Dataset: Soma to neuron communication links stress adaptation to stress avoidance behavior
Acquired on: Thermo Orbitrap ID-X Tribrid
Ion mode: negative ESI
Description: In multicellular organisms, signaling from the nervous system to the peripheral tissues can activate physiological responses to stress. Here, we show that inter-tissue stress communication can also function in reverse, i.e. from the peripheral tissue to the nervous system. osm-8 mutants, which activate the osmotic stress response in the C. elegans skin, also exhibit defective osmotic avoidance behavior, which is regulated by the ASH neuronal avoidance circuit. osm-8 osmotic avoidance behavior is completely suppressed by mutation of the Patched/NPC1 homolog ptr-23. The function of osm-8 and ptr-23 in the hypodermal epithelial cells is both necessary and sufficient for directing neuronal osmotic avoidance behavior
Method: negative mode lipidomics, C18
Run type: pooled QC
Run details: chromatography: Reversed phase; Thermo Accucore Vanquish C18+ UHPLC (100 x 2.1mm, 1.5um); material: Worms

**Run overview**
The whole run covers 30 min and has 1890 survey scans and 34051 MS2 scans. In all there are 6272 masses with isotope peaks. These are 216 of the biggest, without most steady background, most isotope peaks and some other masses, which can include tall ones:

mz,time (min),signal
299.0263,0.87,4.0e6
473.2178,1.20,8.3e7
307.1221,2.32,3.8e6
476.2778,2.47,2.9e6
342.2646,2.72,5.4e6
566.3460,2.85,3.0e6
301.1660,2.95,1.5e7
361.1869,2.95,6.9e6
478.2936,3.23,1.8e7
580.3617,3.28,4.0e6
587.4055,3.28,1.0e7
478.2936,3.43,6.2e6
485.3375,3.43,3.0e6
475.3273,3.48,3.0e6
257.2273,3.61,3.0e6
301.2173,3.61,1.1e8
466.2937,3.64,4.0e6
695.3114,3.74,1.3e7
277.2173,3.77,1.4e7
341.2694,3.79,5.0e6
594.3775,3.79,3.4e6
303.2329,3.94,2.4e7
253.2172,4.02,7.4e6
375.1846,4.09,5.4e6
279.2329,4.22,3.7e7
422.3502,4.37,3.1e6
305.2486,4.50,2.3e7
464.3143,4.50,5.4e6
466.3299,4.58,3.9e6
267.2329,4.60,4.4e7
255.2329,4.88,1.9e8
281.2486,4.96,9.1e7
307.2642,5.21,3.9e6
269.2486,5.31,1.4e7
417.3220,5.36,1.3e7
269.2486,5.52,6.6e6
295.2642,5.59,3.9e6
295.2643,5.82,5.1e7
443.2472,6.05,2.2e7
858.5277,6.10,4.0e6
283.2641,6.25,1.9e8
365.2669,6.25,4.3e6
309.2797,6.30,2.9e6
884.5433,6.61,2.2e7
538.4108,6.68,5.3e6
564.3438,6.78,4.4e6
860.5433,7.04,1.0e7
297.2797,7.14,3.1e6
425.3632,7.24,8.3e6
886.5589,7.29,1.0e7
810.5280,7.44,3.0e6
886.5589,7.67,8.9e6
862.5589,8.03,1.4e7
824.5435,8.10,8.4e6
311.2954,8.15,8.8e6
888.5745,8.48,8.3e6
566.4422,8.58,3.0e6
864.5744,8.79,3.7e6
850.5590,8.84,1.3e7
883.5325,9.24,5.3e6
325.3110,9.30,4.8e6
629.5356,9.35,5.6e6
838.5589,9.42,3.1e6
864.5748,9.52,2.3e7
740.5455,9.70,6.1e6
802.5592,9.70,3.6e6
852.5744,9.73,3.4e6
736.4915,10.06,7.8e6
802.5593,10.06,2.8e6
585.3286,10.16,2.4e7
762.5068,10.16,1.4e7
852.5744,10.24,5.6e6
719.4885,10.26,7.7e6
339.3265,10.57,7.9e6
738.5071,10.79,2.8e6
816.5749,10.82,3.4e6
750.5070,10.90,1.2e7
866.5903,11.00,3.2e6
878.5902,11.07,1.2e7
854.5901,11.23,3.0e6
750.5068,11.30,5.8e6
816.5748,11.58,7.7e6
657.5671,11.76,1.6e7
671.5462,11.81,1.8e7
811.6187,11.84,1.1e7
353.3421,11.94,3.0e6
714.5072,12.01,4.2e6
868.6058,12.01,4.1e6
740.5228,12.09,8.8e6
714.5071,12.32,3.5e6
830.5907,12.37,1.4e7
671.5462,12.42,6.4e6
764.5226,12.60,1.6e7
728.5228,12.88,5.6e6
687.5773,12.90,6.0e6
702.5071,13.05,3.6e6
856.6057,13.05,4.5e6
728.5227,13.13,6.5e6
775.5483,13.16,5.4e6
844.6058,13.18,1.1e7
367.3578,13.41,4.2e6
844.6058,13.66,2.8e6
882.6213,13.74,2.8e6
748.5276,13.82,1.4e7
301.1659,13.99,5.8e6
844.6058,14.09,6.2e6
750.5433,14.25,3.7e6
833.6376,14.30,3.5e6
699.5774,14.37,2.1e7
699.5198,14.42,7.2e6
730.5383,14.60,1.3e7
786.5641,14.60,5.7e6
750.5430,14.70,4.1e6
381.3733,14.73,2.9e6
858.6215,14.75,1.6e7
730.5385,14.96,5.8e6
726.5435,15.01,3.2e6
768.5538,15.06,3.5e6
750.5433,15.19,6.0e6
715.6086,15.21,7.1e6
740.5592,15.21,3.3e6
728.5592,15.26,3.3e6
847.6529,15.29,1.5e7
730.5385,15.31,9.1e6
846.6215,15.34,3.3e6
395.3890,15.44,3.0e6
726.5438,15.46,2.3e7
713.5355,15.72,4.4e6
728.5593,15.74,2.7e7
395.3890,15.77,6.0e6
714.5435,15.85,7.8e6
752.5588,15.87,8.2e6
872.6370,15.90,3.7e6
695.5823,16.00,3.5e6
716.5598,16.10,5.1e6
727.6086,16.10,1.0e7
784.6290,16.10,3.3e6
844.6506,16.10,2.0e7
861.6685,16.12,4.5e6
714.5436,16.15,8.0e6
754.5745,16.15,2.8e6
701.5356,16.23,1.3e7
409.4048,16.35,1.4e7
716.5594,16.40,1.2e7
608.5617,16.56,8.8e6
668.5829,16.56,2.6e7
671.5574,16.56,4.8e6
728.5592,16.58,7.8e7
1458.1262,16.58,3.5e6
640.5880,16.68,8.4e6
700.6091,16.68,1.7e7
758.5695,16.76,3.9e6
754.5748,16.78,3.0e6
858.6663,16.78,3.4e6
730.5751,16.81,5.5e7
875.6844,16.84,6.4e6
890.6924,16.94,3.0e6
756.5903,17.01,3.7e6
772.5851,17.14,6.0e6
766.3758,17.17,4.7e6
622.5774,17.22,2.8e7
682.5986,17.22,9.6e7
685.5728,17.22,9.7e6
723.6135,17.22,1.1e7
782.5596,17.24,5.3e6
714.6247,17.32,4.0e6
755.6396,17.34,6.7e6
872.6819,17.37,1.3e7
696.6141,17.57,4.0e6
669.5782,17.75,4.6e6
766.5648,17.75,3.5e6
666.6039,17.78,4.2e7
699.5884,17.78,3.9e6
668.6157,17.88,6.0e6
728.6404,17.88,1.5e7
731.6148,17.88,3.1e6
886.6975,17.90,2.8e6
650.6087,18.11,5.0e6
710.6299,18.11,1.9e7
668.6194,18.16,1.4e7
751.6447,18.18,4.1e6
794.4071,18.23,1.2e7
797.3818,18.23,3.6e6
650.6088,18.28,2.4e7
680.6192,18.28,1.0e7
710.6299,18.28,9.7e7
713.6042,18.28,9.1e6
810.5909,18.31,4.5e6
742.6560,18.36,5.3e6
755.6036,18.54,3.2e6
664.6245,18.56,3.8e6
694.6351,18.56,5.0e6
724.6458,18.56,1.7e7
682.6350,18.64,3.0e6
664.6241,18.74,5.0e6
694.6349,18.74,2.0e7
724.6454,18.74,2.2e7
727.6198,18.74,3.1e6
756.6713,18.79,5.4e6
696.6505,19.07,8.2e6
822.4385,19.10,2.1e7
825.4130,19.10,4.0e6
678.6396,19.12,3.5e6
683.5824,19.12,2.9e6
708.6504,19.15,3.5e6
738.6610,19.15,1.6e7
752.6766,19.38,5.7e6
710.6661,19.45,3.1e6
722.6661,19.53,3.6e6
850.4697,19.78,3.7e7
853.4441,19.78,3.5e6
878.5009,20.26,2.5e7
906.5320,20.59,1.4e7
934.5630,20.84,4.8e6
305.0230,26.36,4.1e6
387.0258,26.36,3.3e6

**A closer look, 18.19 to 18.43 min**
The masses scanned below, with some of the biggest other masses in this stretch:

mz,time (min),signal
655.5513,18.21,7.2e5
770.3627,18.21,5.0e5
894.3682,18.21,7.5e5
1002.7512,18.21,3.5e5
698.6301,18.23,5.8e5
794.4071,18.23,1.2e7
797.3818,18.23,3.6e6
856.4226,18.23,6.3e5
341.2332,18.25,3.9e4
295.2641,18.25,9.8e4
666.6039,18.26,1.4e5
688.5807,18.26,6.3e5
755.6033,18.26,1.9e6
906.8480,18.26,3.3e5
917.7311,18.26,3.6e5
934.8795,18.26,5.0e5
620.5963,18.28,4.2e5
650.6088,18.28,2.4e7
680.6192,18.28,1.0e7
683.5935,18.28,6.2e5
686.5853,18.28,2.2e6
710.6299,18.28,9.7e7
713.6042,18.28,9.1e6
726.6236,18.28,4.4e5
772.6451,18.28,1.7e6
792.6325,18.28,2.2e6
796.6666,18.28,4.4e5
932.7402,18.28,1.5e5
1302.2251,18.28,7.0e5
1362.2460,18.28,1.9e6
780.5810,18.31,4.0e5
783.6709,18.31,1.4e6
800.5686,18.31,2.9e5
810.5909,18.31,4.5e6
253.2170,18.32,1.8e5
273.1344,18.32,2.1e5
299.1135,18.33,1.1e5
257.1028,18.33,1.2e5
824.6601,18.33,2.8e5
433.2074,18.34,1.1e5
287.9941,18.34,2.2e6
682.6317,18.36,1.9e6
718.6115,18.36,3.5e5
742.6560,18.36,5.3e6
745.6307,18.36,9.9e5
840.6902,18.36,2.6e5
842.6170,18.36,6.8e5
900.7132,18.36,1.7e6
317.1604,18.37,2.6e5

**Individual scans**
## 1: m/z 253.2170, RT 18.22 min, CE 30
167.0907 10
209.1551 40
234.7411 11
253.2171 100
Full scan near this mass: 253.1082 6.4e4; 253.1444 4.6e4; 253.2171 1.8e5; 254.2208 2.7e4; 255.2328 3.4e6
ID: Composition C16H29O2-; not identified further. May be an in-source fragment. (p = 1.00).
Peak formulas, by exact mass: 209.1551: C13H21O2- loss of C3H8; 253.2171: C16H29O2- (precursor)

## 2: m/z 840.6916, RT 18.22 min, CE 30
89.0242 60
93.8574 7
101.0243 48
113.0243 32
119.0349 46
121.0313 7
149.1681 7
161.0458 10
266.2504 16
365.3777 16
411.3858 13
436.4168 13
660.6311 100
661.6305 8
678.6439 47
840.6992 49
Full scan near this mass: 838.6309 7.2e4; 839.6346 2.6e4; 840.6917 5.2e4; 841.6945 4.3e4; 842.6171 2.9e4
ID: Ion C49H94NO9-, likely [M-H]- of C49H95NO9; structure open. (p = 0.96).
Peak formulas, by exact mass: 89.0242: C3H5O3-; 101.0243: C4H5O3-; 113.0243: C5H5O3-; 119.0349: C4H7O4-; 161.0458: C6H9O5-; 411.3858: C29H49N-•; 436.4168: C28H54NO2-; 660.6311: C43H82NO3-; 661.6305: C47H81O-; 840.6992: C49H94NO9- (precursor)

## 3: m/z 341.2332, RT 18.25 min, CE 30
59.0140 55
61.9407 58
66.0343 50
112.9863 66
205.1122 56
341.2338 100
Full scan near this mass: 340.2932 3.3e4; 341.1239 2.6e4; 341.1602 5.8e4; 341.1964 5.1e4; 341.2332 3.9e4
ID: Best ion formula, uncertain: C19H33O5-. A better scan would help confirm this. Some main peaks are unassigned, so the spectrum may be mixed. The spectrum may be mixed.

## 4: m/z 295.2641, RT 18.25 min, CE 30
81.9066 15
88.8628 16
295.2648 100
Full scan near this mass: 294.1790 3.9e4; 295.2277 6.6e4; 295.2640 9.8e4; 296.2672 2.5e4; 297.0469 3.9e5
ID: Best ion formula, uncertain: C19H35O2-. May be an in-source fragment.

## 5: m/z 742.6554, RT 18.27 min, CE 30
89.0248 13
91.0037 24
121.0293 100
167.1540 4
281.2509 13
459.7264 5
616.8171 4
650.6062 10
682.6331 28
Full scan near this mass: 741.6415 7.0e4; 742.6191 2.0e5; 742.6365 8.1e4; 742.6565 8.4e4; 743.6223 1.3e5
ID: [M+CH3COO]- of Cer 42:0;O4, C42H85NO5. (p = 0.95).
Peak formulas, by exact mass: 89.0248: C3H5O3-; 91.0037: C2H3O4-; 121.0293: C7H5O2-

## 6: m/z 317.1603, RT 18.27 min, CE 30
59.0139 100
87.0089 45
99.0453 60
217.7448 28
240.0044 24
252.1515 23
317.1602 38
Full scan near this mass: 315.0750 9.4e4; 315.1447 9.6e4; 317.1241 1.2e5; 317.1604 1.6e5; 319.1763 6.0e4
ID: Composition C15H25O7-; not identified further. (p = 0.95).
Peak formulas, by exact mass: 59.0139: C2H3O2-; 87.0089: C3H3O3-; 99.0453: C5H7O2-; 317.1602: C15H25O7- (precursor)

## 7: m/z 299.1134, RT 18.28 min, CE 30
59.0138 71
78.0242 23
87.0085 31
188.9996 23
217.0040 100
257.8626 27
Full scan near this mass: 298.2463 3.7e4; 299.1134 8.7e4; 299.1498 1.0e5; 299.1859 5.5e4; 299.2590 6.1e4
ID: Best ion formula, uncertain: C14H19O7-. A better scan would help confirm this. The spectrum may be mixed.

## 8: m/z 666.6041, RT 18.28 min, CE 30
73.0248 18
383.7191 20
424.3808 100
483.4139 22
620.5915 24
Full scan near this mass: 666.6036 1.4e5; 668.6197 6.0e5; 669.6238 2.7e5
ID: Best ion formula, uncertain: C41H80NO5-.

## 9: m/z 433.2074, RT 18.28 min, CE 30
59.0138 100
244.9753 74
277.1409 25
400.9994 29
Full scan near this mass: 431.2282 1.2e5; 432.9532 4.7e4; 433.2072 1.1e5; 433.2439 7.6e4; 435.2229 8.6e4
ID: Best ion formula, uncertain: C20H33O10-. Some main peaks are unassigned, so the spectrum may be mixed. The spectrum may be mixed.

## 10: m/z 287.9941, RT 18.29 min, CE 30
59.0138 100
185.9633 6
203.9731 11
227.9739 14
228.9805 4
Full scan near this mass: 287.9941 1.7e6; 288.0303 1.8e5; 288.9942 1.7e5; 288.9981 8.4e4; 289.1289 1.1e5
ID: Losses from the precursor: C2H4O2 to 227.9739. Formula candidates: C6H11NO8PS- 0.13.

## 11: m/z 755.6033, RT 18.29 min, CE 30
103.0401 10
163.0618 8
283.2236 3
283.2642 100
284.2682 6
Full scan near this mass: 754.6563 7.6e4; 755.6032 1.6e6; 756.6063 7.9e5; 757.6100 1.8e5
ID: Best ion formula, uncertain: C44H83O9-. A better scan would help confirm this. (p = 0.69).
Peak formulas, by exact mass: 103.0401: C4H7O3-; 163.0618: C6H11O5-; 283.2642: C18H35O2-

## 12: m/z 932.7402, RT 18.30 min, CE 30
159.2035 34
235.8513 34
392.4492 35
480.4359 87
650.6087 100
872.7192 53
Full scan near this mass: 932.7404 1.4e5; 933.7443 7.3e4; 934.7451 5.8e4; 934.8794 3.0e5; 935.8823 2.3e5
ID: Probably HexCer 44:0;O4, C50H99NO10, as [M+CH3COO]-.

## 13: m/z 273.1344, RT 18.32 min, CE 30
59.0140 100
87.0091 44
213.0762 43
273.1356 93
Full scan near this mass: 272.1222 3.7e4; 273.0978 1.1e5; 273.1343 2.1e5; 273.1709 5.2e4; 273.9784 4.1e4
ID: Composition C13H21O6-; not identified further. (p = 0.99).
Peak formulas, by exact mass: 59.0140: C2H3O2-; 87.0091: C3H3O3-; 213.0762: C10H13O5- loss of C3H8O; 273.1356: C13H21O6- (precursor)

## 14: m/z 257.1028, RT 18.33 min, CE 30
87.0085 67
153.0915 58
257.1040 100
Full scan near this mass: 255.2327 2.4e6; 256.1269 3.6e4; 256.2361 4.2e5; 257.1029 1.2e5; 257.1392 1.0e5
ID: Composition C12H17O6-; not identified further. (p = 0.94).
Peak formulas, by exact mass: 87.0085: C3H3O3-; 153.0915: C9H13O2-; 257.1040: C12H17O6- (precursor)

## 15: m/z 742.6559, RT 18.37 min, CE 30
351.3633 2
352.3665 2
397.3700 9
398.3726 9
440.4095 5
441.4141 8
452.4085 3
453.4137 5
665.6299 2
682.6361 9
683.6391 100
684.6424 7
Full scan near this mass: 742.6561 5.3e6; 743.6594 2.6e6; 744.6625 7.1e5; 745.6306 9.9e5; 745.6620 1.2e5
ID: Best ion formula, uncertain: C44H88NO7-.

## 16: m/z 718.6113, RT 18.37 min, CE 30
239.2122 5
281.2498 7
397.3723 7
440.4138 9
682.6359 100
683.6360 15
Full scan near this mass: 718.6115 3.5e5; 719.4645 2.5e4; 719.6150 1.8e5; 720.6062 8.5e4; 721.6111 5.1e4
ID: Comes out with scan 5, and together they fit one molecule, C42H85NO5, as [M+CH3COO]- there and [M+Cl]- here. [M+Cl]- of Cer 42:0;O4, C42H85NO5. (p = 0.98).
Peak formulas, by exact mass: 682.6359: C42H84NO5- loss of HCl

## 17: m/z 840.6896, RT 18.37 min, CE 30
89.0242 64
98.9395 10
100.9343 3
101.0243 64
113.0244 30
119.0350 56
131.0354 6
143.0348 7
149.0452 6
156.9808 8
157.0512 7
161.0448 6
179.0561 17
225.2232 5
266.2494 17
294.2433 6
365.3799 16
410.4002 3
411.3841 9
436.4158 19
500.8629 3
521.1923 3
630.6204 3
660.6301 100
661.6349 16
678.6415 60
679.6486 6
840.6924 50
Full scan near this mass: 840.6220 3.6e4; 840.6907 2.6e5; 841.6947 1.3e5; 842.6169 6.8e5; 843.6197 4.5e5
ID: Ion C49H94NO9-, likely [M-H]- of C49H95NO9; structure open. (p = 0.96).
Peak formulas, by exact mass: 89.0242: C3H5O3-; 101.0243: C4H5O3-; 113.0244: C5H5O3-; 119.0350: C4H7O4-; 131.0354: C5H7O4-; 143.0348: C6H7O4-; 149.0452: C5H9O5-; 157.0512: C7H9O4-; 161.0448: C6H9O5-; 179.0561: C6H11O6-; 225.2232: C15H29O-; 266.2494: C17H32NO-; 294.2433: C18H32NO2-; 411.3841: C26H51O3-; 436.4158: C28H54NO2-; 660.6301: C43H82NO3-; 678.6415: C43H84NO4-; 840.6924: C49H94NO9- (precursor)

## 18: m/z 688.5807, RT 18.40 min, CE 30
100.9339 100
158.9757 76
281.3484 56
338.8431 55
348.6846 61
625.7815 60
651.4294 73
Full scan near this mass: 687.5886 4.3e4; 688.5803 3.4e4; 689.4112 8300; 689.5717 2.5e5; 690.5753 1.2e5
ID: Reads as inorganic or metal-containing ion. (p = 0.65)

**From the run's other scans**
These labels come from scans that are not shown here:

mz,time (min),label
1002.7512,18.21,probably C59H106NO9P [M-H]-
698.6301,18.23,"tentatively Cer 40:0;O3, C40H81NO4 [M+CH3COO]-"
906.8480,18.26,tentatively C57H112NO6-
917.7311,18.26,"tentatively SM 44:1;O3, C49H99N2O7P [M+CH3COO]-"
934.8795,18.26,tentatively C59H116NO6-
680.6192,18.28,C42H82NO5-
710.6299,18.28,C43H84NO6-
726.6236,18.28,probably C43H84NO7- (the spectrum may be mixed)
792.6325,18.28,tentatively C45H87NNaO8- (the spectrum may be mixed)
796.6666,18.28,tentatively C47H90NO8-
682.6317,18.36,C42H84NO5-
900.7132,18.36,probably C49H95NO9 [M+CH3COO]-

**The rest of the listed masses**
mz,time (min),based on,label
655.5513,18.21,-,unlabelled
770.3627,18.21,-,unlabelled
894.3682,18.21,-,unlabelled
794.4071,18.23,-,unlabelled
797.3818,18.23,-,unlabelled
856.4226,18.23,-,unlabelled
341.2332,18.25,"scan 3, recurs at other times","tentatively C19H33O5- (the spectrum may be mixed) (perhaps background, or a peak's tail)"
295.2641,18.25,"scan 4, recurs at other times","tentatively C19H35O2- (perhaps background, or a peak's tail)"
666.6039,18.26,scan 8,"tentatively C41H80NO5-, which with 620.5963 and 683.5935 fits [M+HCOO]- of C40H79NO3"
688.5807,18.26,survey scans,probably an isotope peak of 686.5853
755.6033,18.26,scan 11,tentatively C44H83O9-
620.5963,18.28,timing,probably [M-H]- of the molecule that gives 666.6039 (tentatively C40H79NO3)
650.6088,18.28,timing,probably [M-H]- of the molecule that gives 710.6299 (C41H81NO4)
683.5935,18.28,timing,probably [M+NO3]- of the molecule that gives 666.6039 (tentatively C40H79NO3)
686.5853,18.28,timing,probably [M+Cl]- of the molecule that gives 710.6299 (C41H81NO4)
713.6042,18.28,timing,probably [M+NO3]- of the molecule that gives 710.6299 (C41H81NO4)
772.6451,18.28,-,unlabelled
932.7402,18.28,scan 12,"likely HexCer 44:0;O4, C50H99NO10 [M+CH3COO]-"
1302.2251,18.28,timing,probably [2M-H]- of the molecule that gives 710.6299 (C41H81NO4)
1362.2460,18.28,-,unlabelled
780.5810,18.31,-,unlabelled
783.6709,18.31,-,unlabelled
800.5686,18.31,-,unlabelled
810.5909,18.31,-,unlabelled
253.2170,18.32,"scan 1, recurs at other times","C16H29O2- (perhaps background, or a peak's tail)"
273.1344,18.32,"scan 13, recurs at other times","C13H21O6- (perhaps background, or a peak's tail)"
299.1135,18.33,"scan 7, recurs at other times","tentatively C14H19O7- (the spectrum may be mixed) (perhaps background, or a peak's tail)"
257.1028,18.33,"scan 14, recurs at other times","C12H17O6- (perhaps background, or a peak's tail)"
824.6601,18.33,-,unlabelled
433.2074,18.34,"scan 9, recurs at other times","tentatively C20H33O10- (the spectrum may be mixed) (perhaps background, or a peak's tail)"
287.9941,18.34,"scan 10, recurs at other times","unlabelled (perhaps background, or a peak's tail)"
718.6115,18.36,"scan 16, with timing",probably [M+Cl]- of the molecule that gives 742.6560 (Cer 42:0;O4)
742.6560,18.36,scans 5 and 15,"Cer 42:0;O4, C42H85NO5 [M+CH3COO]-"
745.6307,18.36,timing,probably [M+NO3]- of the molecule that gives 742.6560 (Cer 42:0;O4)
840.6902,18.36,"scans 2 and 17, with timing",probably [M-H]- of the molecule that gives 900.7132 (C49H95NO9)
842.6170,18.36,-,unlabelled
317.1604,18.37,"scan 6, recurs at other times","C15H25O7- (perhaps background, or a peak's tail)"

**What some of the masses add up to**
- At 18.26 min, 3 masses probably come from one molecule, C40H79NO3: 666.6039 [M+HCOO]-, 620.5963 [M-H]- and 683.5935 [M+NO3]-.
- At 18.28 min, 5 masses probably come from one molecule, C41H81NO4: 710.6299 [M+CH3COO]-, 650.6088 [M-H]-, 686.5853 [M+Cl]-, 713.6042 [M+NO3]- and 1302.2251 [2M-H]-.
- At 18.36 min, 3 masses probably come from one molecule, Cer 42:0;O4 (C42H85NO5): 742.6560 [M+CH3COO]-, 718.6115 [M+Cl]- and 745.6307 [M+NO3]-.
- At 18.36 min, 2 masses probably come from one molecule, C49H95NO9: 900.7132 [M+CH3COO]- and 840.6902 [M-H]-.